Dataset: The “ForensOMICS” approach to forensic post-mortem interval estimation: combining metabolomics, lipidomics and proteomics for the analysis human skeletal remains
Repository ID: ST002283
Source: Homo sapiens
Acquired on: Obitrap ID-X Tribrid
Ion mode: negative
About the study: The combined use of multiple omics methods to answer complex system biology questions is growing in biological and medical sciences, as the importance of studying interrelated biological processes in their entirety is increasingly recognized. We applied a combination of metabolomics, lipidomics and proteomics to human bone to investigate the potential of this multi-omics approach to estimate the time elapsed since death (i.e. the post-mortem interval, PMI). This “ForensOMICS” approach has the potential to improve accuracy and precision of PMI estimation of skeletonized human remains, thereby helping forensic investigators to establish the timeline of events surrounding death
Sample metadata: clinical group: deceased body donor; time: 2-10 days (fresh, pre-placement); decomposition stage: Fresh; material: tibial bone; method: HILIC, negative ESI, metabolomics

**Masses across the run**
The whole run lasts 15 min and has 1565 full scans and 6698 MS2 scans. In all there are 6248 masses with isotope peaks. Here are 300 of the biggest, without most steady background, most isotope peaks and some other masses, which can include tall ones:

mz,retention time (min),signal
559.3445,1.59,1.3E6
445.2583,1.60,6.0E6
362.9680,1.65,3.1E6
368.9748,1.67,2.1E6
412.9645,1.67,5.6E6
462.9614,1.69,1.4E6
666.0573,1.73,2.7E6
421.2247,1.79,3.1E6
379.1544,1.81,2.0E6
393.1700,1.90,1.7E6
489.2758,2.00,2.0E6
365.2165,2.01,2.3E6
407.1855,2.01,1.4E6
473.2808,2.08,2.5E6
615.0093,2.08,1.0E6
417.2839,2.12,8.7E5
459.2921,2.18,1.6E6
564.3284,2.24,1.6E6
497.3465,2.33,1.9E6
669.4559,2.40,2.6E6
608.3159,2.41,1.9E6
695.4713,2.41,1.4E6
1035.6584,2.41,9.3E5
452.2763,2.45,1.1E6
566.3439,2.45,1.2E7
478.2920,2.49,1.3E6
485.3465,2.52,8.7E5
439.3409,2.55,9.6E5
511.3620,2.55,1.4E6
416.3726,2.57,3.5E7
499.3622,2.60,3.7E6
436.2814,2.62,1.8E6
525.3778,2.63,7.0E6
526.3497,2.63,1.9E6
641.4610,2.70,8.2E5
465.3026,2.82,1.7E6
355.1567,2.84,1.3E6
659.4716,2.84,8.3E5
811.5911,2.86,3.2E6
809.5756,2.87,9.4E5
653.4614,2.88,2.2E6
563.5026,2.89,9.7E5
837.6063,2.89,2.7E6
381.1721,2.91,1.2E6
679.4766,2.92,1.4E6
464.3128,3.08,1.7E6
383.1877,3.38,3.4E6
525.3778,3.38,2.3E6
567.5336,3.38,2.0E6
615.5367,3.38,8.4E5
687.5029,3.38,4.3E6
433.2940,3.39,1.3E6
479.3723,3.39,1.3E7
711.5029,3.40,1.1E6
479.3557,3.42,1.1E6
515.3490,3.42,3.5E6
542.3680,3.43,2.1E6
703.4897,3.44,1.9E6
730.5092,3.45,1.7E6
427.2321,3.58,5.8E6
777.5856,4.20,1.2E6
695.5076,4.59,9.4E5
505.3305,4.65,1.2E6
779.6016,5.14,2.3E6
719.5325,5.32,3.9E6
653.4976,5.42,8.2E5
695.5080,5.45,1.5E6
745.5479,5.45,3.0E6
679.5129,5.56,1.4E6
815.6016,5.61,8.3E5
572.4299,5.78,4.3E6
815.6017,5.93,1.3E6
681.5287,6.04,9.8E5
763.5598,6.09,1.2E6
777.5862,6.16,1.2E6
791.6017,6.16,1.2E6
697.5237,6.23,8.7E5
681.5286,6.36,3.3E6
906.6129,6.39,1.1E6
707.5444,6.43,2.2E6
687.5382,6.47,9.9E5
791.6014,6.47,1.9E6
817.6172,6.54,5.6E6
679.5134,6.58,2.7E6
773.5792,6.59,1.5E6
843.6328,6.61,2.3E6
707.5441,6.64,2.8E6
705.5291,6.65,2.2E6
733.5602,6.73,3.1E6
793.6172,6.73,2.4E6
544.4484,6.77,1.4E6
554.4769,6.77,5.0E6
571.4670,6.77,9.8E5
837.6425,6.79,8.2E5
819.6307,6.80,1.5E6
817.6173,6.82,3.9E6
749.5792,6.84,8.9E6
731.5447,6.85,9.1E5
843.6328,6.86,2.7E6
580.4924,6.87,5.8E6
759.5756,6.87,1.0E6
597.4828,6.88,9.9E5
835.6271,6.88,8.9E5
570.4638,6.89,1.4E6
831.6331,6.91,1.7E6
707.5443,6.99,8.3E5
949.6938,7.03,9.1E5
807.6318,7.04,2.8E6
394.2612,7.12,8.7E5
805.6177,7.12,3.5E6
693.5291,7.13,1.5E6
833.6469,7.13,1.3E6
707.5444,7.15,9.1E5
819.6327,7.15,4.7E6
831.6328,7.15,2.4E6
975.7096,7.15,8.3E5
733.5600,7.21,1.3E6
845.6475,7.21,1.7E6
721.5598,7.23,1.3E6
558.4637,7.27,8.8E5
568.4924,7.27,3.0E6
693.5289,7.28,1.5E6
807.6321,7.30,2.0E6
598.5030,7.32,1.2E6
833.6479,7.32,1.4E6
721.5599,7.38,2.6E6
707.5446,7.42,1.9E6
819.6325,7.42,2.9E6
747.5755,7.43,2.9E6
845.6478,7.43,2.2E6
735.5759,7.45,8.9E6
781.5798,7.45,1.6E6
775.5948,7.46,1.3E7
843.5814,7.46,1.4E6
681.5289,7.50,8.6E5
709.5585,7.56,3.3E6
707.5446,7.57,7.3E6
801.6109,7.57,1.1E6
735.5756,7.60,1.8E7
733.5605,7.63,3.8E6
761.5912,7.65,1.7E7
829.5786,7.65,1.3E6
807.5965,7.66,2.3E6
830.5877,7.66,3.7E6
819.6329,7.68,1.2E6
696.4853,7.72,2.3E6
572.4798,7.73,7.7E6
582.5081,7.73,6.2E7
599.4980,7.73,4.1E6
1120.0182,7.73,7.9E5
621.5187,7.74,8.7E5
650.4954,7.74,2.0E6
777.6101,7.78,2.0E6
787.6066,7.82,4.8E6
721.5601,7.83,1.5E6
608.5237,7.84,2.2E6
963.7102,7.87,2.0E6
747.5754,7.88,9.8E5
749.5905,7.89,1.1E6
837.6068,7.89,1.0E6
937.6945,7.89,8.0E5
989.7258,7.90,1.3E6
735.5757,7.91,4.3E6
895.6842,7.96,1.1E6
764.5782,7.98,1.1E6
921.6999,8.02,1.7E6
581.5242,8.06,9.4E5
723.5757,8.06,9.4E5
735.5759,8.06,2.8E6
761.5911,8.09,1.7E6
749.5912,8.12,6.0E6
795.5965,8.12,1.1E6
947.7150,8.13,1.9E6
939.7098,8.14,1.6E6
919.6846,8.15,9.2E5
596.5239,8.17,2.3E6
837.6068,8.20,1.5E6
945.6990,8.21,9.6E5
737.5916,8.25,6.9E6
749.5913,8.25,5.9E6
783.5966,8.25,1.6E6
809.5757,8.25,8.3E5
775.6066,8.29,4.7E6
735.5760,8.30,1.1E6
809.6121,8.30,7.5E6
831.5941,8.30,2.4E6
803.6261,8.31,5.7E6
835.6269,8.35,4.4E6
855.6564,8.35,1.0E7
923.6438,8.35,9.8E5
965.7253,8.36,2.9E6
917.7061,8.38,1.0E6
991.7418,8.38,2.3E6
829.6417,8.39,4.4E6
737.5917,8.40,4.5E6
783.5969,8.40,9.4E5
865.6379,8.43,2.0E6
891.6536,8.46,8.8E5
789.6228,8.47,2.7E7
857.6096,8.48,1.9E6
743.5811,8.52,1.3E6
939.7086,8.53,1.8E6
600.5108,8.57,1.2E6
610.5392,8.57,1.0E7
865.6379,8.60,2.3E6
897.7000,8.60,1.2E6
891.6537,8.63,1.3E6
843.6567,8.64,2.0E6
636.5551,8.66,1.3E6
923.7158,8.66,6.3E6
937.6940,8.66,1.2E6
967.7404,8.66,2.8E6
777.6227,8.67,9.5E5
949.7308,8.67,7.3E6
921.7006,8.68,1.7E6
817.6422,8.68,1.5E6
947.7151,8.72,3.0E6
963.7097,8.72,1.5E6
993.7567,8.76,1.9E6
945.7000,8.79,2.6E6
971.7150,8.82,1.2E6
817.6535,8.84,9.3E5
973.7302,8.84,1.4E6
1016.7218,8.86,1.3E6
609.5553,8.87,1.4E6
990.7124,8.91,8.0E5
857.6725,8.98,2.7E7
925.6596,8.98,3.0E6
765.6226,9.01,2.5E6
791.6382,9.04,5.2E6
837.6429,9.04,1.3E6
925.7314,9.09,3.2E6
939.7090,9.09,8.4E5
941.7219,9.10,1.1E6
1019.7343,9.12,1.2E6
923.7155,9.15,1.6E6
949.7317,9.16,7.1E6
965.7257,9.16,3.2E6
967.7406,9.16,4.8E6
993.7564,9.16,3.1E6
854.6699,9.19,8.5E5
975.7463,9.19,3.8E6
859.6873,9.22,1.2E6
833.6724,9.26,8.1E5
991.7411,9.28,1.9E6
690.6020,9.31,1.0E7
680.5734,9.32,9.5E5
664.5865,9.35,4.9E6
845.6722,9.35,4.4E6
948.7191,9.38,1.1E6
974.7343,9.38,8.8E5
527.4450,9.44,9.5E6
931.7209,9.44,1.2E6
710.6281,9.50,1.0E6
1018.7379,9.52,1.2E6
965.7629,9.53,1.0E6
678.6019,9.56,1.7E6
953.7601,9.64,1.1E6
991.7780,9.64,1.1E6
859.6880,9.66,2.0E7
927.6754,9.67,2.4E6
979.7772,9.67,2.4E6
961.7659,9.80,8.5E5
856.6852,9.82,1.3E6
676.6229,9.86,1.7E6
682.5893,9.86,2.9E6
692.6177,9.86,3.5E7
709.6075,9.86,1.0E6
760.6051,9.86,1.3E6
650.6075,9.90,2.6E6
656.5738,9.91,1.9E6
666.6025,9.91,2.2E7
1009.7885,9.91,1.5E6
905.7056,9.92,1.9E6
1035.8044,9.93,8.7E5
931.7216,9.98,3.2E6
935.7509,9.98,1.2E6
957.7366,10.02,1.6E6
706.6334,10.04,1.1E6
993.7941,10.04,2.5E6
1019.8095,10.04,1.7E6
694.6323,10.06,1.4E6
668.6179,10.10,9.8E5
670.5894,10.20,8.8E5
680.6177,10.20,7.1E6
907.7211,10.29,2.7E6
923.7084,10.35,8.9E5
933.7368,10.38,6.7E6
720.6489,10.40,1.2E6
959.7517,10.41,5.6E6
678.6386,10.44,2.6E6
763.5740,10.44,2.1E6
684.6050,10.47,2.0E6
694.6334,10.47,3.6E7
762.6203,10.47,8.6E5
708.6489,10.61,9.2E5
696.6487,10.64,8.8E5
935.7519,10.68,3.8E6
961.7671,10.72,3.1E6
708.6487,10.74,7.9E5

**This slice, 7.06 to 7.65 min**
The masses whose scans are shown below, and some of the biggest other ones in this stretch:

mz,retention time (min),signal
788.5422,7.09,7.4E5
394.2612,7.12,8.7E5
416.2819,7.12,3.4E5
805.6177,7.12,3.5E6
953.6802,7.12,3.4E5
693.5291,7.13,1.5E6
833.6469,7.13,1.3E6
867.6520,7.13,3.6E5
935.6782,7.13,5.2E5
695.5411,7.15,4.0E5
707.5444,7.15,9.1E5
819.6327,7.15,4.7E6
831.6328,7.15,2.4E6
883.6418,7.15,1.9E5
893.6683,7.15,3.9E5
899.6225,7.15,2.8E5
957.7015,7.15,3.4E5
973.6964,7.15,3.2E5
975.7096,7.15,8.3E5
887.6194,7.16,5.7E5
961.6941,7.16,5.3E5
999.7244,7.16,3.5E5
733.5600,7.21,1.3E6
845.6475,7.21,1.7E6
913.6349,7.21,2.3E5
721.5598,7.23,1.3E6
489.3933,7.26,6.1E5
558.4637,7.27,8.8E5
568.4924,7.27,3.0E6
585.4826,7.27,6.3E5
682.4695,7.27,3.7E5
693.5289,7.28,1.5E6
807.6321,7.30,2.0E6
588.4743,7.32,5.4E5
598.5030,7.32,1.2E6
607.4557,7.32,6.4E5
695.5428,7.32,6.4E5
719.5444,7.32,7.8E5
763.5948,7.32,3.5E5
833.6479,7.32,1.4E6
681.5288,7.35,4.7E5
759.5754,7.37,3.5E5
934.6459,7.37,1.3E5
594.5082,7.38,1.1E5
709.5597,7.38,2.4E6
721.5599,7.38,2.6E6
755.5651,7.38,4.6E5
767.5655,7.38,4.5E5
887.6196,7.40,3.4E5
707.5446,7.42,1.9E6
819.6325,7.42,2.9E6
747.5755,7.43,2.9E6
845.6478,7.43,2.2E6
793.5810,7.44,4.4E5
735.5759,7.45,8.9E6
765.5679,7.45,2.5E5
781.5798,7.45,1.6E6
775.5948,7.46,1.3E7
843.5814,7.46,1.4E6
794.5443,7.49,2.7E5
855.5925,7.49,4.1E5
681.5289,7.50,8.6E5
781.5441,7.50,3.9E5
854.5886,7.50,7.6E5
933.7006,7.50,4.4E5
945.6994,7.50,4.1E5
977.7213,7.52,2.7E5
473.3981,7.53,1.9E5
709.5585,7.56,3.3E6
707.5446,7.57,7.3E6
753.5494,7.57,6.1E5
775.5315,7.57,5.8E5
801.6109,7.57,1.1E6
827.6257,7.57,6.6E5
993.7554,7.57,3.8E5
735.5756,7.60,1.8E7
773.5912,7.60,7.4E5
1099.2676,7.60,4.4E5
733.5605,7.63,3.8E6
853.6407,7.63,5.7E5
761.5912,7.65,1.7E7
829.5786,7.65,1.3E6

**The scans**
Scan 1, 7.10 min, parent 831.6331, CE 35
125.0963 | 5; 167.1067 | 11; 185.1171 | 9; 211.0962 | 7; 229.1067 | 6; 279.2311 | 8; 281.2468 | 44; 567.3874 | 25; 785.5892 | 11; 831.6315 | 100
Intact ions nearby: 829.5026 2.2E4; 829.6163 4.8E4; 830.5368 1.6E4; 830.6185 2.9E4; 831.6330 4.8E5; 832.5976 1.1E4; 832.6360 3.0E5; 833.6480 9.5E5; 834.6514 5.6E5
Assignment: Tentative composition C50H87O9-.
Fragment ions: m/z 125.0963 C8H13O-; m/z 167.1067 C10H15O2-; m/z 185.1171 C10H17O3-; m/z 211.0962 C11H15O4-; m/z 229.1067 C11H17O5-; m/z 279.2311 C18H31O2-; m/z 281.2468 C18H33O2-; m/z 567.3874 C32H55O8-; m/z 785.5892 C48H81O8- loss of C2H6O; m/z 831.6315 C50H87O9- (precursor)

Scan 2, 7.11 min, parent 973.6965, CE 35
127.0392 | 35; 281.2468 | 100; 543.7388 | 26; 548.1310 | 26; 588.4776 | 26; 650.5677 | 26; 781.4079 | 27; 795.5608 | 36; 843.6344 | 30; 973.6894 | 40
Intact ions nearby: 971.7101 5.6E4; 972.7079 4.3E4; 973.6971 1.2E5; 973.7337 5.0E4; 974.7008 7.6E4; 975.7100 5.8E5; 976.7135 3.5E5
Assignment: No annotation.

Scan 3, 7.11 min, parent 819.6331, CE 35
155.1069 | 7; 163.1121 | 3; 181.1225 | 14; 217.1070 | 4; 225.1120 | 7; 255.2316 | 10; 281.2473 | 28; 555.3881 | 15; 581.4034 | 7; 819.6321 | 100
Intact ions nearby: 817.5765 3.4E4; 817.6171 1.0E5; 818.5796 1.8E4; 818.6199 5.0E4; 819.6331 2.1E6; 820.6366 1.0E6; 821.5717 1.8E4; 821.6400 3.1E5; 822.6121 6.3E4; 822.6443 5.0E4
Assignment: Tentative composition C49H87O9-.
Fragment ions: m/z 155.1069 C9H15O2-; m/z 163.1121 C11H15O-; m/z 181.1225 C11H17O2-; m/z 217.1070 C10H17O5-; m/z 225.1120 C12H17O4-; m/z 255.2316 C16H31O2-; m/z 281.2473 C18H33O2-; m/z 555.3881 C31H55O8-; m/z 581.4034 C33H57O8-; m/z 819.6321 C49H87O9- (precursor)

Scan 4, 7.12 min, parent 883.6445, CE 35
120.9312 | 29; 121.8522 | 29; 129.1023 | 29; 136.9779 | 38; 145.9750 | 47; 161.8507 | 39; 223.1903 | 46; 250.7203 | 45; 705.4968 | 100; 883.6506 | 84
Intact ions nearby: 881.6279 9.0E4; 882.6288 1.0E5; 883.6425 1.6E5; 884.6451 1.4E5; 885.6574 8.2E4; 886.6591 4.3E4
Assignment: Unknown.

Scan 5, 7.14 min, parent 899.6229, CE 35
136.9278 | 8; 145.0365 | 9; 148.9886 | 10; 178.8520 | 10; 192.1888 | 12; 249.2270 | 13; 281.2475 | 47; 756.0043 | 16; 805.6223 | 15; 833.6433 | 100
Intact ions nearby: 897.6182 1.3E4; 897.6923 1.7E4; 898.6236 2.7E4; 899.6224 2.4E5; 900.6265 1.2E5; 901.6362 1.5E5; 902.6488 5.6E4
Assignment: Tentative composition C51H88NaO11-. This ion alone may not settle the call. Some main peaks are unassigned, so the spectrum may be mixed.

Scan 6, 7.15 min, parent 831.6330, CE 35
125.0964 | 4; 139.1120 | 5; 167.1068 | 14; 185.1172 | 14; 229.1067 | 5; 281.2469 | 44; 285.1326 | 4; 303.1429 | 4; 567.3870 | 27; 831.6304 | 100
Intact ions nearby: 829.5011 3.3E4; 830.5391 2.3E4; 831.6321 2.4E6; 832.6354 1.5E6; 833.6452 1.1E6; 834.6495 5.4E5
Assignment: Tentative composition C50H87O9-.
Fragment ions: m/z 125.0964 C8H13O-; m/z 139.1120 C9H15O-; m/z 167.1068 C10H15O2-; m/z 185.1172 C10H17O3-; m/z 229.1067 C11H17O5-; m/z 281.2469 C18H33O2-; m/z 285.1326 C14H21O6-; m/z 303.1429 C14H23O7-; m/z 567.3870 C32H55O8-; m/z 831.6304 C50H87O9- (precursor)

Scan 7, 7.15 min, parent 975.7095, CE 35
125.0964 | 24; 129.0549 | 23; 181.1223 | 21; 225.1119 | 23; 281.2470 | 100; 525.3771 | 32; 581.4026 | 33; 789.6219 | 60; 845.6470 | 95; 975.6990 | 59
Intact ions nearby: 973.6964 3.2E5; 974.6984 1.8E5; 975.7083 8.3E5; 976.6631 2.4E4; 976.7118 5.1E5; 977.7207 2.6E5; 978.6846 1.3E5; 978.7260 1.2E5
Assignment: Tentative composition C57H99O12-.
Fragment ions: m/z 125.0964 C8H13O-; m/z 129.0549 C6H9O3-; m/z 181.1223 C11H17O2-; m/z 225.1119 C12H17O4-; m/z 281.2470 C18H33O2-; m/z 581.4026 C33H57O8-; m/z 789.6219 C48H85O8- loss of C9H14O4; m/z 845.6470 C51H89O9- loss of C6H10O3; m/z 975.6990 C57H99O12- (precursor)

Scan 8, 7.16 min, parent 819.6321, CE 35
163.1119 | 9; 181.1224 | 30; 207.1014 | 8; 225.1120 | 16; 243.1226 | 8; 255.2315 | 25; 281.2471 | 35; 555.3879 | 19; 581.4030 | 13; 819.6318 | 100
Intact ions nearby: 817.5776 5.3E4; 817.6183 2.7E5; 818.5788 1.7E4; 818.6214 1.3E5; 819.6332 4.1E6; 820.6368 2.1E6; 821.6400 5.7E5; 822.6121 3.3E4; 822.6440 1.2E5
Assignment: Tentative composition C49H87O9-.
Fragment ions: m/z 163.1119 C11H15O-; m/z 181.1224 C11H17O2-; m/z 207.1014 C12H15O3-; m/z 225.1120 C12H17O4-; m/z 243.1226 C12H19O5-; m/z 255.2315 C16H31O2-; m/z 281.2471 C18H33O2-; m/z 555.3879 C31H55O8-; m/z 581.4030 C33H57O8-; m/z 819.6318 C49H87O9- (precursor)

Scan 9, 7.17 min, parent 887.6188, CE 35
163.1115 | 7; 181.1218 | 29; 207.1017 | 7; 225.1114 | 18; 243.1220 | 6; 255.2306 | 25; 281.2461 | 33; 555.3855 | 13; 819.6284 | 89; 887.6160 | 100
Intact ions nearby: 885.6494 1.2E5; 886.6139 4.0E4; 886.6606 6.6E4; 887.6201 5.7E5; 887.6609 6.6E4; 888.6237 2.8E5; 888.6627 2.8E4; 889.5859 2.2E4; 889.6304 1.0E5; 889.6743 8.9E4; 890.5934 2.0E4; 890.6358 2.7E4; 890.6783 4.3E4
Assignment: Tentative composition C50H88NaO11-.
Fragment ions: m/z 163.1115 C11H15O-; m/z 181.1218 C11H17O2-; m/z 207.1017 C12H15O3-; m/z 225.1114 C12H17O4-; m/z 243.1220 C12H19O5-; m/z 255.2306 C16H31O2-; m/z 281.2461 C18H33O2-; m/z 887.6160 C50H88NaO11- (precursor)

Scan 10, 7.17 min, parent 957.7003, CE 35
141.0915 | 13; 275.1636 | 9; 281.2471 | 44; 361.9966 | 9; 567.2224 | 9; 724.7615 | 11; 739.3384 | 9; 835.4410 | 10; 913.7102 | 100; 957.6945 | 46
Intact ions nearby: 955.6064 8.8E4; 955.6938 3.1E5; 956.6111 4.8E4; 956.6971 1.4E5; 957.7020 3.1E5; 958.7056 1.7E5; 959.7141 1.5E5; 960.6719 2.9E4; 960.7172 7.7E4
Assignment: Neutral losses: CO2 to 913.7102.

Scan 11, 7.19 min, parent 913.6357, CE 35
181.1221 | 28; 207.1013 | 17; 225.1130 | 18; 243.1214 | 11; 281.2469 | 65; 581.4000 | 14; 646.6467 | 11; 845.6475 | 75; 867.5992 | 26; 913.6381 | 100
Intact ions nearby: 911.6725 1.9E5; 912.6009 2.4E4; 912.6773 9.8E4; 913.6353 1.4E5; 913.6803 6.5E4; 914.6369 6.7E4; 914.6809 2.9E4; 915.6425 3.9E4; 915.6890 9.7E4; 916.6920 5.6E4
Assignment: Unknown.

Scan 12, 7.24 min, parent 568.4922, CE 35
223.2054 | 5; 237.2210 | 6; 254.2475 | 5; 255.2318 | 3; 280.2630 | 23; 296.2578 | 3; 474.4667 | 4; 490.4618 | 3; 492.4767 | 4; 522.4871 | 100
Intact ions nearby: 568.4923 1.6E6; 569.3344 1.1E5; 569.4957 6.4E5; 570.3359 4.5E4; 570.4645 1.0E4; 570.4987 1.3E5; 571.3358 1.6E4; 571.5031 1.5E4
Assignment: The ion is C34H66NO5-. Class: Sphingolipids.
Fragment ions: m/z 223.2054 C15H27O-; m/z 237.2210 C16H29O-; m/z 254.2475 C16H32NO-; m/z 280.2630 C18H34NO-; m/z 522.4871 C33H64NO3- loss of CH2O2

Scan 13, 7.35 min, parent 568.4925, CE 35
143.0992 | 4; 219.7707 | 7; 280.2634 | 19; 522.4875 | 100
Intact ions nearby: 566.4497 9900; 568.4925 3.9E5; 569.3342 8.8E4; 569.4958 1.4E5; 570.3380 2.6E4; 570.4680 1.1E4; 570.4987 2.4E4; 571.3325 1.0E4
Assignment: The ion is C34H66NO5-. Class: Sphingolipids.
Fragment ions: m/z 280.2634 C18H34NO-; m/z 522.4875 C33H64NO3- loss of CH2O2

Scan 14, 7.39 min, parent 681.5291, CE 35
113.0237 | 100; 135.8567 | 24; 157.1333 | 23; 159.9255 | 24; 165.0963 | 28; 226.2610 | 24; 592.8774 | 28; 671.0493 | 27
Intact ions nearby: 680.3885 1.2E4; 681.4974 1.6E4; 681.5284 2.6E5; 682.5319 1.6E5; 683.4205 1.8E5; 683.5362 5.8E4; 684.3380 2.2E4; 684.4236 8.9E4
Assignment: Reads as inorganic or metal-containing ion. This scan alone may not settle the call.

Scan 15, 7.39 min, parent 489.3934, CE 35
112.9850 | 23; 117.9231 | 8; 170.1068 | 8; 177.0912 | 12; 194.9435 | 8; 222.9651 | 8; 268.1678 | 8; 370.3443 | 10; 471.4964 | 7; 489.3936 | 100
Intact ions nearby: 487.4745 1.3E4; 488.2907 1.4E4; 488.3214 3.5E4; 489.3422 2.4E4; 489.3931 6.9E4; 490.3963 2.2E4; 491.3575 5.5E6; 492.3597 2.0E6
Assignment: Tentative composition C31H53O4-.

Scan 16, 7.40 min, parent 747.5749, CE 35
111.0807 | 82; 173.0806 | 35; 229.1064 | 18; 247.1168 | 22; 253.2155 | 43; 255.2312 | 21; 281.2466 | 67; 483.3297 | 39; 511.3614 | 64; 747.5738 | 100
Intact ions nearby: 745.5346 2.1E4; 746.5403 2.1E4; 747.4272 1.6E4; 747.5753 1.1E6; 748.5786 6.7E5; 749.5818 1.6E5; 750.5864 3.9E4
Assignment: Ion C45H79O8-, likely [M-H]- of C45H80O8; structure open. Class: Glycerolipids.
Fragment ions: m/z 111.0807 C7H11O-; m/z 173.0806 C8H13O4-; m/z 229.1064 C11H17O5-; m/z 247.1168 C11H19O6-; m/z 253.2155 C16H29O2-; m/z 255.2312 C16H31O2-; m/z 281.2466 C18H33O2-; m/z 483.3297 C27H47O7-; m/z 511.3614 C29H51O7-; m/z 747.5738 C45H79O8- (precursor)

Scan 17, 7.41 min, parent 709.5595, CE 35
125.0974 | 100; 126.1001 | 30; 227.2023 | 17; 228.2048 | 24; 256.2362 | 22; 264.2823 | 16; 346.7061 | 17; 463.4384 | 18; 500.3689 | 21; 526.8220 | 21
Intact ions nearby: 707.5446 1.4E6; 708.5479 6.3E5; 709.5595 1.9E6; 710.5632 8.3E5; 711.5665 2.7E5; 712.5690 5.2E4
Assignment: Tentative composition C42H77O8-.

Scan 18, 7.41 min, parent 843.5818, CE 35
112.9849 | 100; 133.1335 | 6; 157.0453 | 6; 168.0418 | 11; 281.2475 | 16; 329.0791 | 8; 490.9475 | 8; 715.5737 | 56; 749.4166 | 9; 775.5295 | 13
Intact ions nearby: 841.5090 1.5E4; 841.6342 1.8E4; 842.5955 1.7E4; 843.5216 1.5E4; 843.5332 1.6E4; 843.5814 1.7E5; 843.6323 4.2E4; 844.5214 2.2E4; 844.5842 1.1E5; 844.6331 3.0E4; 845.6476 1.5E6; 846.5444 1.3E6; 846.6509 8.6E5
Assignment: The ion is C43H85N2NaO10P-. This ion alone may not settle the call.
Fragment ions: m/z 112.9849 C2H2NaO4-; m/z 133.1335 C6H17N2O-; m/z 157.0453 C2H9N2O6-; m/z 281.2475 C18H33O2-; m/z 715.5737 C40H80N2O6P- loss of C3H5NaO4

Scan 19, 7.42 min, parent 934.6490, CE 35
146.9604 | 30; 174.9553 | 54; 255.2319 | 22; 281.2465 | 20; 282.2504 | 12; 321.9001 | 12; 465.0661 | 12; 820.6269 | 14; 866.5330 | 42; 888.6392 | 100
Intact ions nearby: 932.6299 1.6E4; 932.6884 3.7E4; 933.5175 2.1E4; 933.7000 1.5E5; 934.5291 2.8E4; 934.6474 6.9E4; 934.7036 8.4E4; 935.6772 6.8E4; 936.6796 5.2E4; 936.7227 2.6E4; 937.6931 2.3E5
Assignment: Tentative composition C53H93NO10P-. This scan alone may not settle the call. The spectrum may be mixed.

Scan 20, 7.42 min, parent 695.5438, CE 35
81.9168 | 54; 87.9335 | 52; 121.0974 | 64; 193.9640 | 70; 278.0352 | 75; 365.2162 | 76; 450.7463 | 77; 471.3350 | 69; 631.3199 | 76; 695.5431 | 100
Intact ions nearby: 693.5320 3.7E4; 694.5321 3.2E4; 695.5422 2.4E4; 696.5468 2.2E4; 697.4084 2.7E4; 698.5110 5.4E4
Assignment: The ion is C41H75O8-. This scan alone may not settle the call. Some main peaks are unassigned, so the spectrum may be mixed.

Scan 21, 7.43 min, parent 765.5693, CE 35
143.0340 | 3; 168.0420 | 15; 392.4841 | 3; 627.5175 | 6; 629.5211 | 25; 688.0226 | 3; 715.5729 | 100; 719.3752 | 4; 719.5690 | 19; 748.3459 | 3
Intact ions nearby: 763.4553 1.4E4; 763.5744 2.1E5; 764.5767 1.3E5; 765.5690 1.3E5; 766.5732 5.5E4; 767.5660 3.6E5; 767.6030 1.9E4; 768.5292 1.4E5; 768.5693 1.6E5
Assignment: Tentative composition C41H83ClN2O6P-.

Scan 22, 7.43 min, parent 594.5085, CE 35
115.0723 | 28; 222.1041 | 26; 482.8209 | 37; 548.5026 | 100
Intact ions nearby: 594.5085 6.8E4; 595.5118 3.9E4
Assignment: The ion is C36H68NO5-.
Fragment ions: m/z 548.5026 C35H66NO3- loss of CH2O2

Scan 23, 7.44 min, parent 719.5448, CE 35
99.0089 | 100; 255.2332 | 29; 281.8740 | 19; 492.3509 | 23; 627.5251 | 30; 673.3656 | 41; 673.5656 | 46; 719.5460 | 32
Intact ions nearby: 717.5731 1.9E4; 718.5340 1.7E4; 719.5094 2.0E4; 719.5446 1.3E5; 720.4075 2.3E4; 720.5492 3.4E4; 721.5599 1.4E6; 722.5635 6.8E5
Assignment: Tentative composition C43H75O8-. This scan alone may not settle the call.

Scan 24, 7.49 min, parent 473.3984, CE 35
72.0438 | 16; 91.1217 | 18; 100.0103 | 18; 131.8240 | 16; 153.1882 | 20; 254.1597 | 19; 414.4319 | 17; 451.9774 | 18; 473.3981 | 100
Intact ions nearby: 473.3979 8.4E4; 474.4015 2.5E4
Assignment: Tentative composition C31H53O3-. This ion alone may not settle the call. Some main peaks are unassigned, so the spectrum may be mixed.

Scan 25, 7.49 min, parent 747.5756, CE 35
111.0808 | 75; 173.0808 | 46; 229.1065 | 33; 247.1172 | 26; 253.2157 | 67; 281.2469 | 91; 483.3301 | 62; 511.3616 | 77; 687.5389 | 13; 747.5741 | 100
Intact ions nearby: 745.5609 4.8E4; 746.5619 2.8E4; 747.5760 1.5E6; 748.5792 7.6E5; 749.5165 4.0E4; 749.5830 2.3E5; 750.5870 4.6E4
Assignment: Ion C45H79O8-, likely [M-H]- of C45H80O8; structure open. Class: Glycerolipids.
Fragment ions: m/z 111.0808 C7H11O-; m/z 173.0808 C8H13O4-; m/z 229.1065 C11H17O5-; m/z 247.1172 C11H19O6-; m/z 253.2157 C16H29O2-; m/z 281.2469 C18H33O2-; m/z 483.3301 C27H47O7-; m/z 511.3616 C29H51O7-; m/z 747.5741 C45H79O8- (precursor)

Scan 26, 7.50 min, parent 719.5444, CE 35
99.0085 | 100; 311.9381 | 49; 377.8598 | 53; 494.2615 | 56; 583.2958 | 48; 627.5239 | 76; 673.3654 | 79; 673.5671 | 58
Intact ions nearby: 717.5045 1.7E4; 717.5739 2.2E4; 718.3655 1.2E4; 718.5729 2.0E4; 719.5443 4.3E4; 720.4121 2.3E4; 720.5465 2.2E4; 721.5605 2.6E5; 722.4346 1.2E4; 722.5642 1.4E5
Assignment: Tentative composition C43H75O8-. Some main peaks are unassigned, so the spectrum may be mixed.

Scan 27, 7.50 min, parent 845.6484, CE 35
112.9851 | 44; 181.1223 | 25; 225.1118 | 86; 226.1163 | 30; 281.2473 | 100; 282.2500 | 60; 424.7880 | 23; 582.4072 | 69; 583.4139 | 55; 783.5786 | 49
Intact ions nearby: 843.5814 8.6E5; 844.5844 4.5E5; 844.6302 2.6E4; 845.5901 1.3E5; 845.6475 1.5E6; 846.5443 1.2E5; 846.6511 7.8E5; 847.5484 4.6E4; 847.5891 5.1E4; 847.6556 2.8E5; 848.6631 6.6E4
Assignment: Not annotated.

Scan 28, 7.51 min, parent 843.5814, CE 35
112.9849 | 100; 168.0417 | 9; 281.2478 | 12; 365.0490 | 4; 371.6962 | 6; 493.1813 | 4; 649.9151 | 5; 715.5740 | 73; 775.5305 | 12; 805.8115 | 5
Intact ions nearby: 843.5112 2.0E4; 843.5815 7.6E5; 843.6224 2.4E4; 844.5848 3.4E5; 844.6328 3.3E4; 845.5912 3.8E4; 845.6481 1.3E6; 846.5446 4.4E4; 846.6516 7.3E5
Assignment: Elutes with scan 21, and together they fit one molecule, C41H83N2O6P, as [M+Cl]- there and [M+CF3COO]- here. Without that clue: The ion is C43H85N2NaO10P-. This ion alone may not settle the call.
Fragment ions: m/z 112.9849 C2H2NaO4-; m/z 281.2478 C18H33O2-; m/z 715.5740 C40H80N2O6P- loss of C3H5NaO4

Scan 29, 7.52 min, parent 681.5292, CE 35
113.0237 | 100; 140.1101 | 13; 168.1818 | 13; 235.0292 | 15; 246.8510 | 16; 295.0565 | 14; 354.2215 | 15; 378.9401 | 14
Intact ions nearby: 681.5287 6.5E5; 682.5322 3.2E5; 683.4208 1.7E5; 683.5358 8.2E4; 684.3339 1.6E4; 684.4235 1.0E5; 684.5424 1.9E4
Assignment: Reads as inorganic or metal-containing ion. This scan alone may not settle the call.

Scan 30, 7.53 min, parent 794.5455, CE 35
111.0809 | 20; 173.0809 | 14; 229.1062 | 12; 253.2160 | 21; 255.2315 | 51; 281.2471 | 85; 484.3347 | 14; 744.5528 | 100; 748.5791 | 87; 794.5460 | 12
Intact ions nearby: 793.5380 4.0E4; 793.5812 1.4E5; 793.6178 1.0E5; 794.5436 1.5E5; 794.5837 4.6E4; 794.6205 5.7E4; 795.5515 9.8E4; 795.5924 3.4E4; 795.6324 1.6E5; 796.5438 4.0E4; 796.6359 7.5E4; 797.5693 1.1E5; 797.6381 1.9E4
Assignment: Tentative composition C42H82ClNO8P-.
Fragment ions: m/z 111.0809 C7H11O-; m/z 173.0809 C8H13O4-; m/z 229.1062 C11H17O5-; m/z 253.2160 C16H29O2-; m/z 255.2315 C16H31O2-; m/z 281.2471 C18H33O2-; m/z 794.5460 C42H82ClNO8P- (precursor)

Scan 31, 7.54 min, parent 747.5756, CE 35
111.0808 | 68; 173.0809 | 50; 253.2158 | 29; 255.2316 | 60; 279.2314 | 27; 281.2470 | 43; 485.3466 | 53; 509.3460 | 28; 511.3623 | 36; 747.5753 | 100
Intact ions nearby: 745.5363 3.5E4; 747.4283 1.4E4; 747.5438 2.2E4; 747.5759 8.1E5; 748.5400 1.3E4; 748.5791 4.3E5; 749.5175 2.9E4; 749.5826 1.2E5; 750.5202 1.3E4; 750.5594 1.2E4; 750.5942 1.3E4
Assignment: Tentative composition C45H79O8-. Class: Glycerolipids.
Fragment ions: m/z 111.0808 C7H11O-; m/z 173.0809 C8H13O4-; m/z 253.2158 C16H29O2-; m/z 255.2316 C16H31O2-; m/z 279.2314 C18H31O2-; m/z 281.2470 C18H33O2-; m/z 485.3466 C27H49O7-; m/z 509.3460 C29H49O7-; m/z 511.3623 C29H51O7-; m/z 747.5753 C45H79O8- (precursor)

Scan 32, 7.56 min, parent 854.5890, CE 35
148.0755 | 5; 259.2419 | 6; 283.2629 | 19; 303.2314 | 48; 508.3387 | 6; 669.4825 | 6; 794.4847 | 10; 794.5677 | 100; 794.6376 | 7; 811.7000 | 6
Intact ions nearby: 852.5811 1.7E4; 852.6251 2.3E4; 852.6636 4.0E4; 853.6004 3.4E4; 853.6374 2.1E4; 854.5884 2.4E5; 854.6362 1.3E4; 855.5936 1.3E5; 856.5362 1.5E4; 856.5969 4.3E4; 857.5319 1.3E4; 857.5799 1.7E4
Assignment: The fragments point to phosphatidylcholine: PC 18:0_20:4, C46H84NO8P, [M+HCOO]-.
Fragment ions: m/z 148.0755 C9H10NO-; m/z 259.2419 C19H31-; m/z 283.2629 C18H35O2-; m/z 303.2314 C20H31O2-; m/z 508.3387 C25H51NO7P-; m/z 669.4825 C38H70O7P- loss of C9H15NO3; m/z 794.5677 C45H81NO8P- loss of C2H4O2

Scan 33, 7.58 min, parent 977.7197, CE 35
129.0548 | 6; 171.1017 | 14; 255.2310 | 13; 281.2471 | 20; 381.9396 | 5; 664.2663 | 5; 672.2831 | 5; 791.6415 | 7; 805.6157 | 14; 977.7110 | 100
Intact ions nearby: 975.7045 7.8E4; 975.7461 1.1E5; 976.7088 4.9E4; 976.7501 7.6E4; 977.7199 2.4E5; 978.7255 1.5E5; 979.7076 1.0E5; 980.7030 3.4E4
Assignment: Unassigned.

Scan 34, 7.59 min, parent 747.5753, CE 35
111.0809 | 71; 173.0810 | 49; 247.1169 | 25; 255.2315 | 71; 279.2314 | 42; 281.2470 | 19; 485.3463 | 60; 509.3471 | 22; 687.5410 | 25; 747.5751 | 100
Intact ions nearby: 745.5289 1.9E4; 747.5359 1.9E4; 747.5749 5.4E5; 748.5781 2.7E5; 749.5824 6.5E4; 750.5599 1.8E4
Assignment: Tentative composition C45H79O8-. Class: Glycerolipids.
Fragment ions: m/z 111.0809 C7H11O-; m/z 173.0810 C8H13O4-; m/z 247.1169 C11H19O6-; m/z 255.2315 C16H31O2-; m/z 279.2314 C18H31O2-; m/z 281.2470 C18H33O2-; m/z 485.3463 C27H49O7-; m/z 509.3471 C29H49O7-; m/z 747.5751 C45H79O8- (precursor)

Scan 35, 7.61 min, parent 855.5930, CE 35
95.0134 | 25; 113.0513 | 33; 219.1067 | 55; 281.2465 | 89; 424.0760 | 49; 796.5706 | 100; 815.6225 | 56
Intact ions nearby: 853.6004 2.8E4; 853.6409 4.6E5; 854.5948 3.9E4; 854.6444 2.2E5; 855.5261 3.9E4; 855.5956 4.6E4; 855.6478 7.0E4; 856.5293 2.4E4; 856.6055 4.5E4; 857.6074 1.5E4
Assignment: Tentative composition C47H85NO10P-. What was isolated is the M+1 isotope of that ion. The spectrum may be mixed.

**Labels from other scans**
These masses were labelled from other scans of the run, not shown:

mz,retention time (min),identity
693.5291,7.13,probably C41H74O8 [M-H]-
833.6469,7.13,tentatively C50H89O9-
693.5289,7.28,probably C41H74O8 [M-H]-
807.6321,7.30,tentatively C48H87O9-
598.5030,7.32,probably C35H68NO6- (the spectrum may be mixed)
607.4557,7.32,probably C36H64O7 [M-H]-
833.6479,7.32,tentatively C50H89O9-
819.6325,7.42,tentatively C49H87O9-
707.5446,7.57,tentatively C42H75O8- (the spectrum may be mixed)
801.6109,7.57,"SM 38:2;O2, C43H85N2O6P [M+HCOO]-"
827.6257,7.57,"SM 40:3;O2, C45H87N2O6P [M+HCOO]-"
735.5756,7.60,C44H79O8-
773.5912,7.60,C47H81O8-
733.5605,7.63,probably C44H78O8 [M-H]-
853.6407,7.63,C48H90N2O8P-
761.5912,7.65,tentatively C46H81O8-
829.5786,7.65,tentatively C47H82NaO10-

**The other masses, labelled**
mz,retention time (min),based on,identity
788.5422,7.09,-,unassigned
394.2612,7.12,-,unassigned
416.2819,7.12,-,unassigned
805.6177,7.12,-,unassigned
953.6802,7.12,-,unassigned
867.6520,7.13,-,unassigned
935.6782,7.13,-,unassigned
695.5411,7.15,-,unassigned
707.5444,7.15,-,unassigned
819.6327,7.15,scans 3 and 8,tentatively C49H87O9-
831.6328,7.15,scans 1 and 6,tentatively C50H87O9-
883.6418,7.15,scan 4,unassigned
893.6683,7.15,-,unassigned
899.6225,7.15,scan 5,tentatively C51H88NaO11- (the spectrum may be mixed)
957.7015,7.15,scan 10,unassigned
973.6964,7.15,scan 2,unassigned
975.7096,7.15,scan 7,tentatively C57H99O12-
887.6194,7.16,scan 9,tentatively C50H88NaO11-
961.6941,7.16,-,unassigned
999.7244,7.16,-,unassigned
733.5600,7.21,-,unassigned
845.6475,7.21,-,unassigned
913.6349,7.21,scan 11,unassigned
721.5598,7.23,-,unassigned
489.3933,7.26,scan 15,tentatively C31H53O4-
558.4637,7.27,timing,probably [M+Cl]- of the molecule that gives 568.4924 (C33H65NO3)
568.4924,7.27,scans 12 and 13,"C34H66NO5-, which with 558.4637 and 585.4826 fits [M+HCOO]- of C33H65NO3"
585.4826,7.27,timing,probably [M+NO3]- of the molecule that gives 568.4924 (C33H65NO3)
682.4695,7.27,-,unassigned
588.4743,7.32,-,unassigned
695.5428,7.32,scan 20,probably C41H75O8- (the spectrum may be mixed)
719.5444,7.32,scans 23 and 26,tentatively C43H75O8-
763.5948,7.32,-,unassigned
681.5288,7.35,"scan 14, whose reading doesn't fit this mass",unassigned
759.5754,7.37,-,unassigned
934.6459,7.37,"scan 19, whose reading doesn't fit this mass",unassigned
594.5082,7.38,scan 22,C36H68NO5-
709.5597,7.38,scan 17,tentatively C42H77O8-
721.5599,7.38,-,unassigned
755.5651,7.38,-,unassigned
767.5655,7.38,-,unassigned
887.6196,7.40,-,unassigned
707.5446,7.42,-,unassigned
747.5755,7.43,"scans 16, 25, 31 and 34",probably C45H80O8 [M-H]-
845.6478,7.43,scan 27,unassigned
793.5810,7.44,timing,probably [M+HCOO]- of the molecule that gives 747.5755 (C45H80O8)
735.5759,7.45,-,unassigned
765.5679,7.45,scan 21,"tentatively C41H83ClN2O6P-, which with 775.5948 fits [M+Cl]- of C41H83N2O6P"
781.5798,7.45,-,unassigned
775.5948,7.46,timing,probably [M+HCOO]- of the molecule that gives 765.5679 (tentatively C41H83N2O6P)
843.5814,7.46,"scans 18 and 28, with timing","probably C43H85N2NaO10P-, though it may just be [M+CF3COO]- of the molecule that gives 765.5679 (tentatively C41H83N2O6P)"
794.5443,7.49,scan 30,tentatively C42H82ClNO8P-
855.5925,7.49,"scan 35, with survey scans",probably an isotope peak of 854.5886
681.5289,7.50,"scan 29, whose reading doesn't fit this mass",unassigned
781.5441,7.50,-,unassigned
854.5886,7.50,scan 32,"PC 18:0_20:4, C46H84NO8P [M+HCOO]-"
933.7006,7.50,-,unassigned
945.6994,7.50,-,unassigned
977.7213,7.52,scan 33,unassigned
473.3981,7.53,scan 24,tentatively C31H53O3- (the spectrum may be mixed)
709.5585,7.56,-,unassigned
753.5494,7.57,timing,probably [M+HCOO]- of the molecule that gives 707.5446 (tentatively C42H76O8)
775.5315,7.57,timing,probably [M-H+HCOONa]- of the molecule that gives 707.5446 (tentatively C42H76O8)
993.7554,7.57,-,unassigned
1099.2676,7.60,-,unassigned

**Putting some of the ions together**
- At 7.27 min, 3 masses probably come from one molecule, C33H65NO3: 568.4924 [M+HCOO]-, 558.4637 [M+Cl]- and 585.4826 [M+NO3]-.
- At 7.43 min, 2 masses probably come from one molecule, C45H80O8: 747.5755 [M-H]- and 793.5810 [M+HCOO]-.
- At 7.45 min, 2 masses probably come from one molecule, C41H83N2O6P: 765.5679 [M+Cl]- and 775.5948 [M+HCOO]-.
- At 7.57 min, 3 masses probably come from one molecule, C42H76O8: 707.5446 [M-H]-, 753.5494 [M+HCOO]- and 775.5315 [M-H+HCOONa]-.